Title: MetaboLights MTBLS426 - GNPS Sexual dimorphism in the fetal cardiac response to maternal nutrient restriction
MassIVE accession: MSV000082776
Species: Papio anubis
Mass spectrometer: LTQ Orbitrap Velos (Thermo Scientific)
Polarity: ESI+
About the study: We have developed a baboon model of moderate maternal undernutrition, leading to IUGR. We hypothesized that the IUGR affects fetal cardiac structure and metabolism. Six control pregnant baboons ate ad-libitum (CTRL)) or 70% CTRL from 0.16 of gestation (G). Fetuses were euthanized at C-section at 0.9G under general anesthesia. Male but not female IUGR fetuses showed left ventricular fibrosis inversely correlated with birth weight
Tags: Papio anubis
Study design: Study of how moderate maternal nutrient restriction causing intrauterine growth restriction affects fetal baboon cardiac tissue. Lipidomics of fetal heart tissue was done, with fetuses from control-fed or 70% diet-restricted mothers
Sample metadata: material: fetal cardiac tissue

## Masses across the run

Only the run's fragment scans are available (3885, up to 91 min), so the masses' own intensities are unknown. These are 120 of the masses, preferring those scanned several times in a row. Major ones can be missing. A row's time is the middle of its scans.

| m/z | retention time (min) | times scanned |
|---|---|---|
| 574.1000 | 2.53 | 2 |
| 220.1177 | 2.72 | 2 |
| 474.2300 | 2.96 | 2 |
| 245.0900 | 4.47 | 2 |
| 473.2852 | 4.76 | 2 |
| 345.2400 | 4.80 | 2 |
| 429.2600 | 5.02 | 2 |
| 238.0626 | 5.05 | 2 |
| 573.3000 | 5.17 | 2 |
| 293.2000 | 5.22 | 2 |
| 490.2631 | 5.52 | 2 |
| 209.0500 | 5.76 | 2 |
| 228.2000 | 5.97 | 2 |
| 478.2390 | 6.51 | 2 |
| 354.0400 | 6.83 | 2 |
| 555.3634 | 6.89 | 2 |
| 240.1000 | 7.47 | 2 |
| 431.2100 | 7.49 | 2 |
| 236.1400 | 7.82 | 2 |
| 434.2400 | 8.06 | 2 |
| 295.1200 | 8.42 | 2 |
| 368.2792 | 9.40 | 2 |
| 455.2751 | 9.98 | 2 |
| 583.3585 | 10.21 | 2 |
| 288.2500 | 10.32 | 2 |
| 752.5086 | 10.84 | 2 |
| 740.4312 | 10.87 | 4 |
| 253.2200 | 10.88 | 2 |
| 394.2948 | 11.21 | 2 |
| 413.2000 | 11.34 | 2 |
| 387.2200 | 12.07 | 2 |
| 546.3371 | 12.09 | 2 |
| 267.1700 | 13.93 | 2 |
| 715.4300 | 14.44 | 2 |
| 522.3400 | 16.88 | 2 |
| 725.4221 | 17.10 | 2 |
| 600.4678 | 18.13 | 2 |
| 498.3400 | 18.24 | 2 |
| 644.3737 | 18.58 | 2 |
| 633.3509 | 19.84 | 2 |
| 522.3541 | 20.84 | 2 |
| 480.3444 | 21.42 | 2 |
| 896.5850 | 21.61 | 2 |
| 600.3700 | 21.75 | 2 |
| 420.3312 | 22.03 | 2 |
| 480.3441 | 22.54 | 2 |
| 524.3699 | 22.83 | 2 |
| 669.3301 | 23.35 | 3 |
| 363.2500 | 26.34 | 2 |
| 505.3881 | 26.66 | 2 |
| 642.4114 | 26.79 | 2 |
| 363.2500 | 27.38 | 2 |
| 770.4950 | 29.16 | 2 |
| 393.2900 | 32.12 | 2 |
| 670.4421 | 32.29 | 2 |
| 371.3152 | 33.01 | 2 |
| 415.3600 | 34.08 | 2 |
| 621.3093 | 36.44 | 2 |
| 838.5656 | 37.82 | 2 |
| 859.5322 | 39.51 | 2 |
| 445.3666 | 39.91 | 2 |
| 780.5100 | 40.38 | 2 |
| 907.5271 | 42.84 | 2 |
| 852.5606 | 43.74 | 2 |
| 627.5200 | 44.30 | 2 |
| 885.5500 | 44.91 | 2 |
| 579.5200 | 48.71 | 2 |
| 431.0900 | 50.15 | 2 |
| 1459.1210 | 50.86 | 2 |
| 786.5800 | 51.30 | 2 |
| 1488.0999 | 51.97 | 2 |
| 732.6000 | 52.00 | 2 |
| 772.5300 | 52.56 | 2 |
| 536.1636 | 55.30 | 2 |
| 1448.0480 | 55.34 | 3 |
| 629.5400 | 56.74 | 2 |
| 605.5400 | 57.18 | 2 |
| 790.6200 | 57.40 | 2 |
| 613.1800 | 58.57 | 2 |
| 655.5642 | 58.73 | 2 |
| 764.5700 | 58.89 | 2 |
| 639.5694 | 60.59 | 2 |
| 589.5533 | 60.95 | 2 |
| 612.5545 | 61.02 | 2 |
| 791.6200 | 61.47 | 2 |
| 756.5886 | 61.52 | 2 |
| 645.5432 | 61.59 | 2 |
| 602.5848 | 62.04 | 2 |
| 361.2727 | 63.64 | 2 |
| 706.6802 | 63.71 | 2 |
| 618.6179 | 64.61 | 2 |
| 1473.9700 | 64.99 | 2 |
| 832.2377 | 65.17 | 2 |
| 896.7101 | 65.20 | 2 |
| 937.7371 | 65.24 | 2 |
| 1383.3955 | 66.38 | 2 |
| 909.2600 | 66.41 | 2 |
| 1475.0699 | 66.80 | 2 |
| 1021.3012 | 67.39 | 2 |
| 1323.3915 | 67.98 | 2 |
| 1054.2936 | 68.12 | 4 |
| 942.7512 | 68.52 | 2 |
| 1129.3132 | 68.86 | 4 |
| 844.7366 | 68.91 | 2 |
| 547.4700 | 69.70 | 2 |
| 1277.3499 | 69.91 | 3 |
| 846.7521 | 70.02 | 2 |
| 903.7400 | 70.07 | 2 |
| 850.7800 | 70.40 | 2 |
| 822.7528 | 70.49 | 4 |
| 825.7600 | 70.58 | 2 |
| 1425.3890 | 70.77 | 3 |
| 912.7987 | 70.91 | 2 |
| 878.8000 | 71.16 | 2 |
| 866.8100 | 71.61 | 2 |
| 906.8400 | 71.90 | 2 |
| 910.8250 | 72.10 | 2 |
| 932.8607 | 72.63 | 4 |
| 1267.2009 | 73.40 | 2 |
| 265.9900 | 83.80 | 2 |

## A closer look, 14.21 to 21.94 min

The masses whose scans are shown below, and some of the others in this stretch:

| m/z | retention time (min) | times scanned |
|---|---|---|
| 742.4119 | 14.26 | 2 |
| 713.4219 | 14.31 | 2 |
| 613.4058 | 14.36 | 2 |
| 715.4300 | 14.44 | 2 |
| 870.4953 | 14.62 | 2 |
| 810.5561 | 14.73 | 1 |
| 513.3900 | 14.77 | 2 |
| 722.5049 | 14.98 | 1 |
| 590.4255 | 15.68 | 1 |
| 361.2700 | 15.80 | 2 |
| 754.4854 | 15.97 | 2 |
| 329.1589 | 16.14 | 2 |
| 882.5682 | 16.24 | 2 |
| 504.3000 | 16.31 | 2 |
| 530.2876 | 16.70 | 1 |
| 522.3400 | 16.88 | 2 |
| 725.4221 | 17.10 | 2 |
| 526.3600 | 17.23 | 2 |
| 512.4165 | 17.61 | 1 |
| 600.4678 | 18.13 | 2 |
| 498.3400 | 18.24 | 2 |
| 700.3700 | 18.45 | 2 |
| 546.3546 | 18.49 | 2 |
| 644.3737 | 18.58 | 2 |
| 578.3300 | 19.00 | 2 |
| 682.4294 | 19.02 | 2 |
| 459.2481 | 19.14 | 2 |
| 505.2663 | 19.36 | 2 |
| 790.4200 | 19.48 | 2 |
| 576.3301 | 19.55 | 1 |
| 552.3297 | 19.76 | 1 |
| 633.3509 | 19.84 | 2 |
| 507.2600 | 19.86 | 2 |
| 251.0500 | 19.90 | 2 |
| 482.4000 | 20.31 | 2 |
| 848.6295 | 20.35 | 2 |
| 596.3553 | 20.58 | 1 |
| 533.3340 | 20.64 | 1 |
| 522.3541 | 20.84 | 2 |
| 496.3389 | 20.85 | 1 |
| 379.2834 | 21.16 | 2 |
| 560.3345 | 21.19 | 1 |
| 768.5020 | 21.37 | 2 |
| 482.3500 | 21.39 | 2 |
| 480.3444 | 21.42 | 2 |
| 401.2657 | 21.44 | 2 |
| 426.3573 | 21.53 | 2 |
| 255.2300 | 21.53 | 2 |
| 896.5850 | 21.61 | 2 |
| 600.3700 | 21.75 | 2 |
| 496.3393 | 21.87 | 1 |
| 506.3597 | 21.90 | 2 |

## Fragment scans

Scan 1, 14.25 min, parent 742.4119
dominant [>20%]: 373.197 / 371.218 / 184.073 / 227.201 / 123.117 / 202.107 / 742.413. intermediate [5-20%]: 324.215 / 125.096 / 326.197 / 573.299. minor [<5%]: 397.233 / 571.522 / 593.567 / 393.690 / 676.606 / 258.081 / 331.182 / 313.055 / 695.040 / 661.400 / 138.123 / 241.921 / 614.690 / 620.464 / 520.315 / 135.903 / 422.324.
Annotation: Fragments with one fitting formula: 125.096 C8H13O+, 123.117 C9H15+. Formula: undetermined. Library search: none.

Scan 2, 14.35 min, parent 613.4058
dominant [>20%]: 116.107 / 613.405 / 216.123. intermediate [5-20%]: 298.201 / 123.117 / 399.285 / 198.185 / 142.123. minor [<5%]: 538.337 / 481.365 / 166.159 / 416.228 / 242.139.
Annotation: Fragments with one fitting formula: 123.117 C9H15+. Formula: undetermined. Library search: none.

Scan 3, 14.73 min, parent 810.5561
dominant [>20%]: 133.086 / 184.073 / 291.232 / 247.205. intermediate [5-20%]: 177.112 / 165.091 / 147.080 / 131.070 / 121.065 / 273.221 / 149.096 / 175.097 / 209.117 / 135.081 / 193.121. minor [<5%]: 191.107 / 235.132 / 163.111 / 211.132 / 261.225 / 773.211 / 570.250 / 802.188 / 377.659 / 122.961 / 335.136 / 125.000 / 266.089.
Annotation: Fragments with one fitting formula: 149.096 C10H13O+, 135.081 C9H11O+, 121.065 C8H9O+. Formula: undetermined. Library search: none.

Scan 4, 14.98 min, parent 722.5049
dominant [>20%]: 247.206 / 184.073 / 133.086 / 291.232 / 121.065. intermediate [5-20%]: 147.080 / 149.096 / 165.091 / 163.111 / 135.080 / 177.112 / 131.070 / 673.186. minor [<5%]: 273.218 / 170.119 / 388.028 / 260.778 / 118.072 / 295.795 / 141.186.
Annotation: Fragments with one fitting formula: 149.096 C10H13O+. Formula: undetermined. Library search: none.

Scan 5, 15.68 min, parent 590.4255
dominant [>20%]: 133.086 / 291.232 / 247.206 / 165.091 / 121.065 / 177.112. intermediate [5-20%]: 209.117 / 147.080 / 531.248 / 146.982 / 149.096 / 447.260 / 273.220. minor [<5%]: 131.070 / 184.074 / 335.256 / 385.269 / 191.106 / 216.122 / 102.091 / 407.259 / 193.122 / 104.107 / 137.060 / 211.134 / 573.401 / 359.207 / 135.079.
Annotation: Formula: undetermined. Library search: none.

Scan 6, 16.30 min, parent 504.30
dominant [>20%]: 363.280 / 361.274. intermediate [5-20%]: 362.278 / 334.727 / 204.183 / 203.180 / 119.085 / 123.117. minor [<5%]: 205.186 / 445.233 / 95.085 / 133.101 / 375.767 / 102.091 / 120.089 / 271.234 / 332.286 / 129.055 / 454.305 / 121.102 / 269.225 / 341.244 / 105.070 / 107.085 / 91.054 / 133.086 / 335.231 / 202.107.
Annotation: Fragments with one fitting formula: 123.117 C9H15+, 119.085 C9H11+. Formula: undetermined. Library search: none.

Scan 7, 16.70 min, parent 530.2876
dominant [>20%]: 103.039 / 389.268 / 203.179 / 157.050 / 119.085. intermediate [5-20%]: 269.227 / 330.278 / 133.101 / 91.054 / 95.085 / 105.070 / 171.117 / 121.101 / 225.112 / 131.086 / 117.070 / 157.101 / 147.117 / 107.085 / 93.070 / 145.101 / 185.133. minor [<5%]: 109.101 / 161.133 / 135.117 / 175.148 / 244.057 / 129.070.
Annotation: Fragments with one fitting formula: 171.117 C13H15+, 157.101 C12H13+, 147.117 C11H15+, 145.101 C11H13+, 133.101 C10H13+, 131.086 C10H11+, 121.101 C9H13+, 119.085 C9H11+, 117.070 C9H9+, 107.085 C8H11+, 105.070 C8H9+, 103.039 C4H7O3+, 95.085 C7H11+, 93.070 C7H9+, 91.054 C7H7+. Formula: undetermined. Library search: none.

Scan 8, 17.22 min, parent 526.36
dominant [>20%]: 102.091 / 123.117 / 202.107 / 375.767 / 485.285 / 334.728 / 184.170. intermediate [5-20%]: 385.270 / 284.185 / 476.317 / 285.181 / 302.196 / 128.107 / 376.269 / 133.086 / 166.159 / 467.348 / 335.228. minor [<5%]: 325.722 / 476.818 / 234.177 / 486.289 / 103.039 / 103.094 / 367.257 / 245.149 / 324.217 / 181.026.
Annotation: Fragments with one fitting formula: 166.159 C11H20N+, 123.117 C9H15+. Formula: undetermined. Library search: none.

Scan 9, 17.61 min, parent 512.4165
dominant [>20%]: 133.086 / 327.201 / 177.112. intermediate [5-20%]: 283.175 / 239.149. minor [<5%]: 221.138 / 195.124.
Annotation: Formula: undetermined. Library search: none.

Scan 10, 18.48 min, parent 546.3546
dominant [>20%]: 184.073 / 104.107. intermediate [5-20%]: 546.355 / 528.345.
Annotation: Lipid: LPC 20:3 (C28H52NO7P, [M+H]+).
Fragment ions:
546.355 precursor
528.345 C28H51NO6P+
184.073 C5H15NO4P+
104.107 C5H14NO+

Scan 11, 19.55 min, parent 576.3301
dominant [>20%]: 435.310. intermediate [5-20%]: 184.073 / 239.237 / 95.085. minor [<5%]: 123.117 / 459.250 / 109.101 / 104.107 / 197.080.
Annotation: Fragments with one fitting formula: 95.085 C7H11+. Formula: undetermined. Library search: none.

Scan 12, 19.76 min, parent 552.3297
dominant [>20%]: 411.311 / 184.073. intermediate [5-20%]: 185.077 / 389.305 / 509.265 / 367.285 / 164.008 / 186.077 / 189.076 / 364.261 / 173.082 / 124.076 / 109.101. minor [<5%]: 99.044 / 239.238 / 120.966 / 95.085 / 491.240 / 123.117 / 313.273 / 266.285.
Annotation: Fragments with one fitting formula: 109.101 C8H13+. Formula: undetermined. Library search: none.

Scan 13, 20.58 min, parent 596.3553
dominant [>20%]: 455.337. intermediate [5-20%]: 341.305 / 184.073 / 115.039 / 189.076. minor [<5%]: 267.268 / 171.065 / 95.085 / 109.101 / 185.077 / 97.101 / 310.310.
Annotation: Fragments with one fitting formula: 115.039 C5H7O3+. Formula: undetermined. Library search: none.

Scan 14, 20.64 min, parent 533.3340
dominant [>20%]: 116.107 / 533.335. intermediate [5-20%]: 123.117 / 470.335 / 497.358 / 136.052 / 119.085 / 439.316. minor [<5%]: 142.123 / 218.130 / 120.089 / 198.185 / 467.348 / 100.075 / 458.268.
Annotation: Fragments with one fitting formula: 123.117 C9H15+, 119.085 C9H11+. Formula: undetermined. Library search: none.

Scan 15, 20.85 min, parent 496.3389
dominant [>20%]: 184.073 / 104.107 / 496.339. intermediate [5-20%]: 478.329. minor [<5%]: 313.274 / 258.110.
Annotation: Fragments are those of a lysophosphatidylcholine. Mass fits LPC 16:0, C24H50NO7P, as [M+H]+. The spectrum gives chain length, not branching or attachment site.
Fragment ions:
496.339 precursor
478.329 C24H49NO6P+
184.073 C5H15NO4P+
104.107 C5H14NO+

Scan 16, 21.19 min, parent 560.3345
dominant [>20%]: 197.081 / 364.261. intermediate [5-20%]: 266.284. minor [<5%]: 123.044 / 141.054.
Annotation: Formula: undetermined. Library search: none.

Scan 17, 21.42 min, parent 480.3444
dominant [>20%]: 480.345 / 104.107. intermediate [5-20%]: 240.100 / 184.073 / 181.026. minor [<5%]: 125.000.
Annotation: LPC O-16:1, C24H50NO6P, [M+H]+ (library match). (ether lysophosphatidylcholine).
Fragment ions:
480.345 precursor
240.100 C8H19NO5P+
184.073 C5H15NO4P+
181.026 C5H10O5P+
125.000 C2H6O4P+
104.107 C5H14NO+

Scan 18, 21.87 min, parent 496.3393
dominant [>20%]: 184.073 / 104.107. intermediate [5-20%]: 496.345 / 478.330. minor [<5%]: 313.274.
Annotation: [M+H]+ of LPC 16:0, C24H50NO7P (rule-based lipid annotation). Branching and the place of the chain on the backbone are not determined.
Fragment ions:
496.345 precursor
478.330 C24H49NO6P+
184.073 C5H15NO4P+
104.107 C5H14NO+

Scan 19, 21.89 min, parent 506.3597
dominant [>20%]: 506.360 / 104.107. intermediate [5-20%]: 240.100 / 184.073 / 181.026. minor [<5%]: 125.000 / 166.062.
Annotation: Level 3: C26H52NO6P | [M+H]+ | LPC O-18:2 or isomer. Double-bond position and branching are not determined.
Fragment ions:
506.360 precursor
240.100 C8H19NO5P+
184.073 C5H15NO4P+
181.026 C5H10O5P+
166.062 C5H13NO3P+
125.000 C2H6O4P+
104.107 C5H14NO+

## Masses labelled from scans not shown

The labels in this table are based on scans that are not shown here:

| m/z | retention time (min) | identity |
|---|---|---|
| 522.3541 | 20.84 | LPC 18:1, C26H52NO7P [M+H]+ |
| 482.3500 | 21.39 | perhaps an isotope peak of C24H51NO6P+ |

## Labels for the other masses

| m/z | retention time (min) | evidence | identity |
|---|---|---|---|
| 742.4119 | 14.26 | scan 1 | not assigned |
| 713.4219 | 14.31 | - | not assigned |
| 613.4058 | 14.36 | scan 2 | not assigned |
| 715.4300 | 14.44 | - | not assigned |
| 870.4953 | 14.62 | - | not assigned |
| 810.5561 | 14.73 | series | likely an ethoxylated polymer, one of a series 44.026 Da apart in neutral mass |
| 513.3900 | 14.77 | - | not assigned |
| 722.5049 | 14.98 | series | likely an ethoxylated polymer, one of a series 44.026 Da apart in neutral mass |
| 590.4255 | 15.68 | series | likely an ethoxylated polymer, one of a series 44.026 Da apart in neutral mass |
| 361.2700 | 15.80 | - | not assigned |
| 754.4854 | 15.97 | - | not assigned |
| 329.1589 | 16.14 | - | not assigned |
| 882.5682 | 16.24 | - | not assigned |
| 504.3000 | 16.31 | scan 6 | not assigned |
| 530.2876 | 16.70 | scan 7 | not assigned |
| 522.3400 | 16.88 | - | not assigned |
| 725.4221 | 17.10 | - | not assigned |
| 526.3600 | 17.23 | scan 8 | not assigned |
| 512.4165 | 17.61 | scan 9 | not assigned |
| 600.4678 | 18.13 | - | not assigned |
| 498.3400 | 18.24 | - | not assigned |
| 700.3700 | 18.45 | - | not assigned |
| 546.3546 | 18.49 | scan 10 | LPC 20:3, C28H52NO7P [M+H]+ |
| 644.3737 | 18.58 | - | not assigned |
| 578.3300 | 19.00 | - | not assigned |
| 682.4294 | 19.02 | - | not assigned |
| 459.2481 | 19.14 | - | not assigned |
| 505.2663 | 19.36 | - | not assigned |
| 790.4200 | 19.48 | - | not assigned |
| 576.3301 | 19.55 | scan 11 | not assigned |
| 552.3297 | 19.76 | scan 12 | not assigned |
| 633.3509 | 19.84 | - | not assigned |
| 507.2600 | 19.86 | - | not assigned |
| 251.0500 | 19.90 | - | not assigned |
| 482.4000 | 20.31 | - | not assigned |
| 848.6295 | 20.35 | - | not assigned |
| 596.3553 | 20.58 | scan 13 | not assigned |
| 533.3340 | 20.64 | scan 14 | not assigned |
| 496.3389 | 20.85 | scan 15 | LPC 16:0, C24H50NO7P [M+H]+ |
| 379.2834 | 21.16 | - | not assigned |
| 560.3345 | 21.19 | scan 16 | not assigned |
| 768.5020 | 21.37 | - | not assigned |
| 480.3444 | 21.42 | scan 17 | putatively LPC O-16:1, C24H50NO6P [M+H]+ |
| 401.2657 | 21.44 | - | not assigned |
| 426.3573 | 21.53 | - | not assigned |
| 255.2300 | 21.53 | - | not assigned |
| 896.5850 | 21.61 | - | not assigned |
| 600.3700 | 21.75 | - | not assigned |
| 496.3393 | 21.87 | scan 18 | LPC 16:0, C24H50NO7P [M+H]+ |
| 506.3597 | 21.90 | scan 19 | tentatively LPC O-18:2 or an isomer, C26H52NO6P [M+H]+ |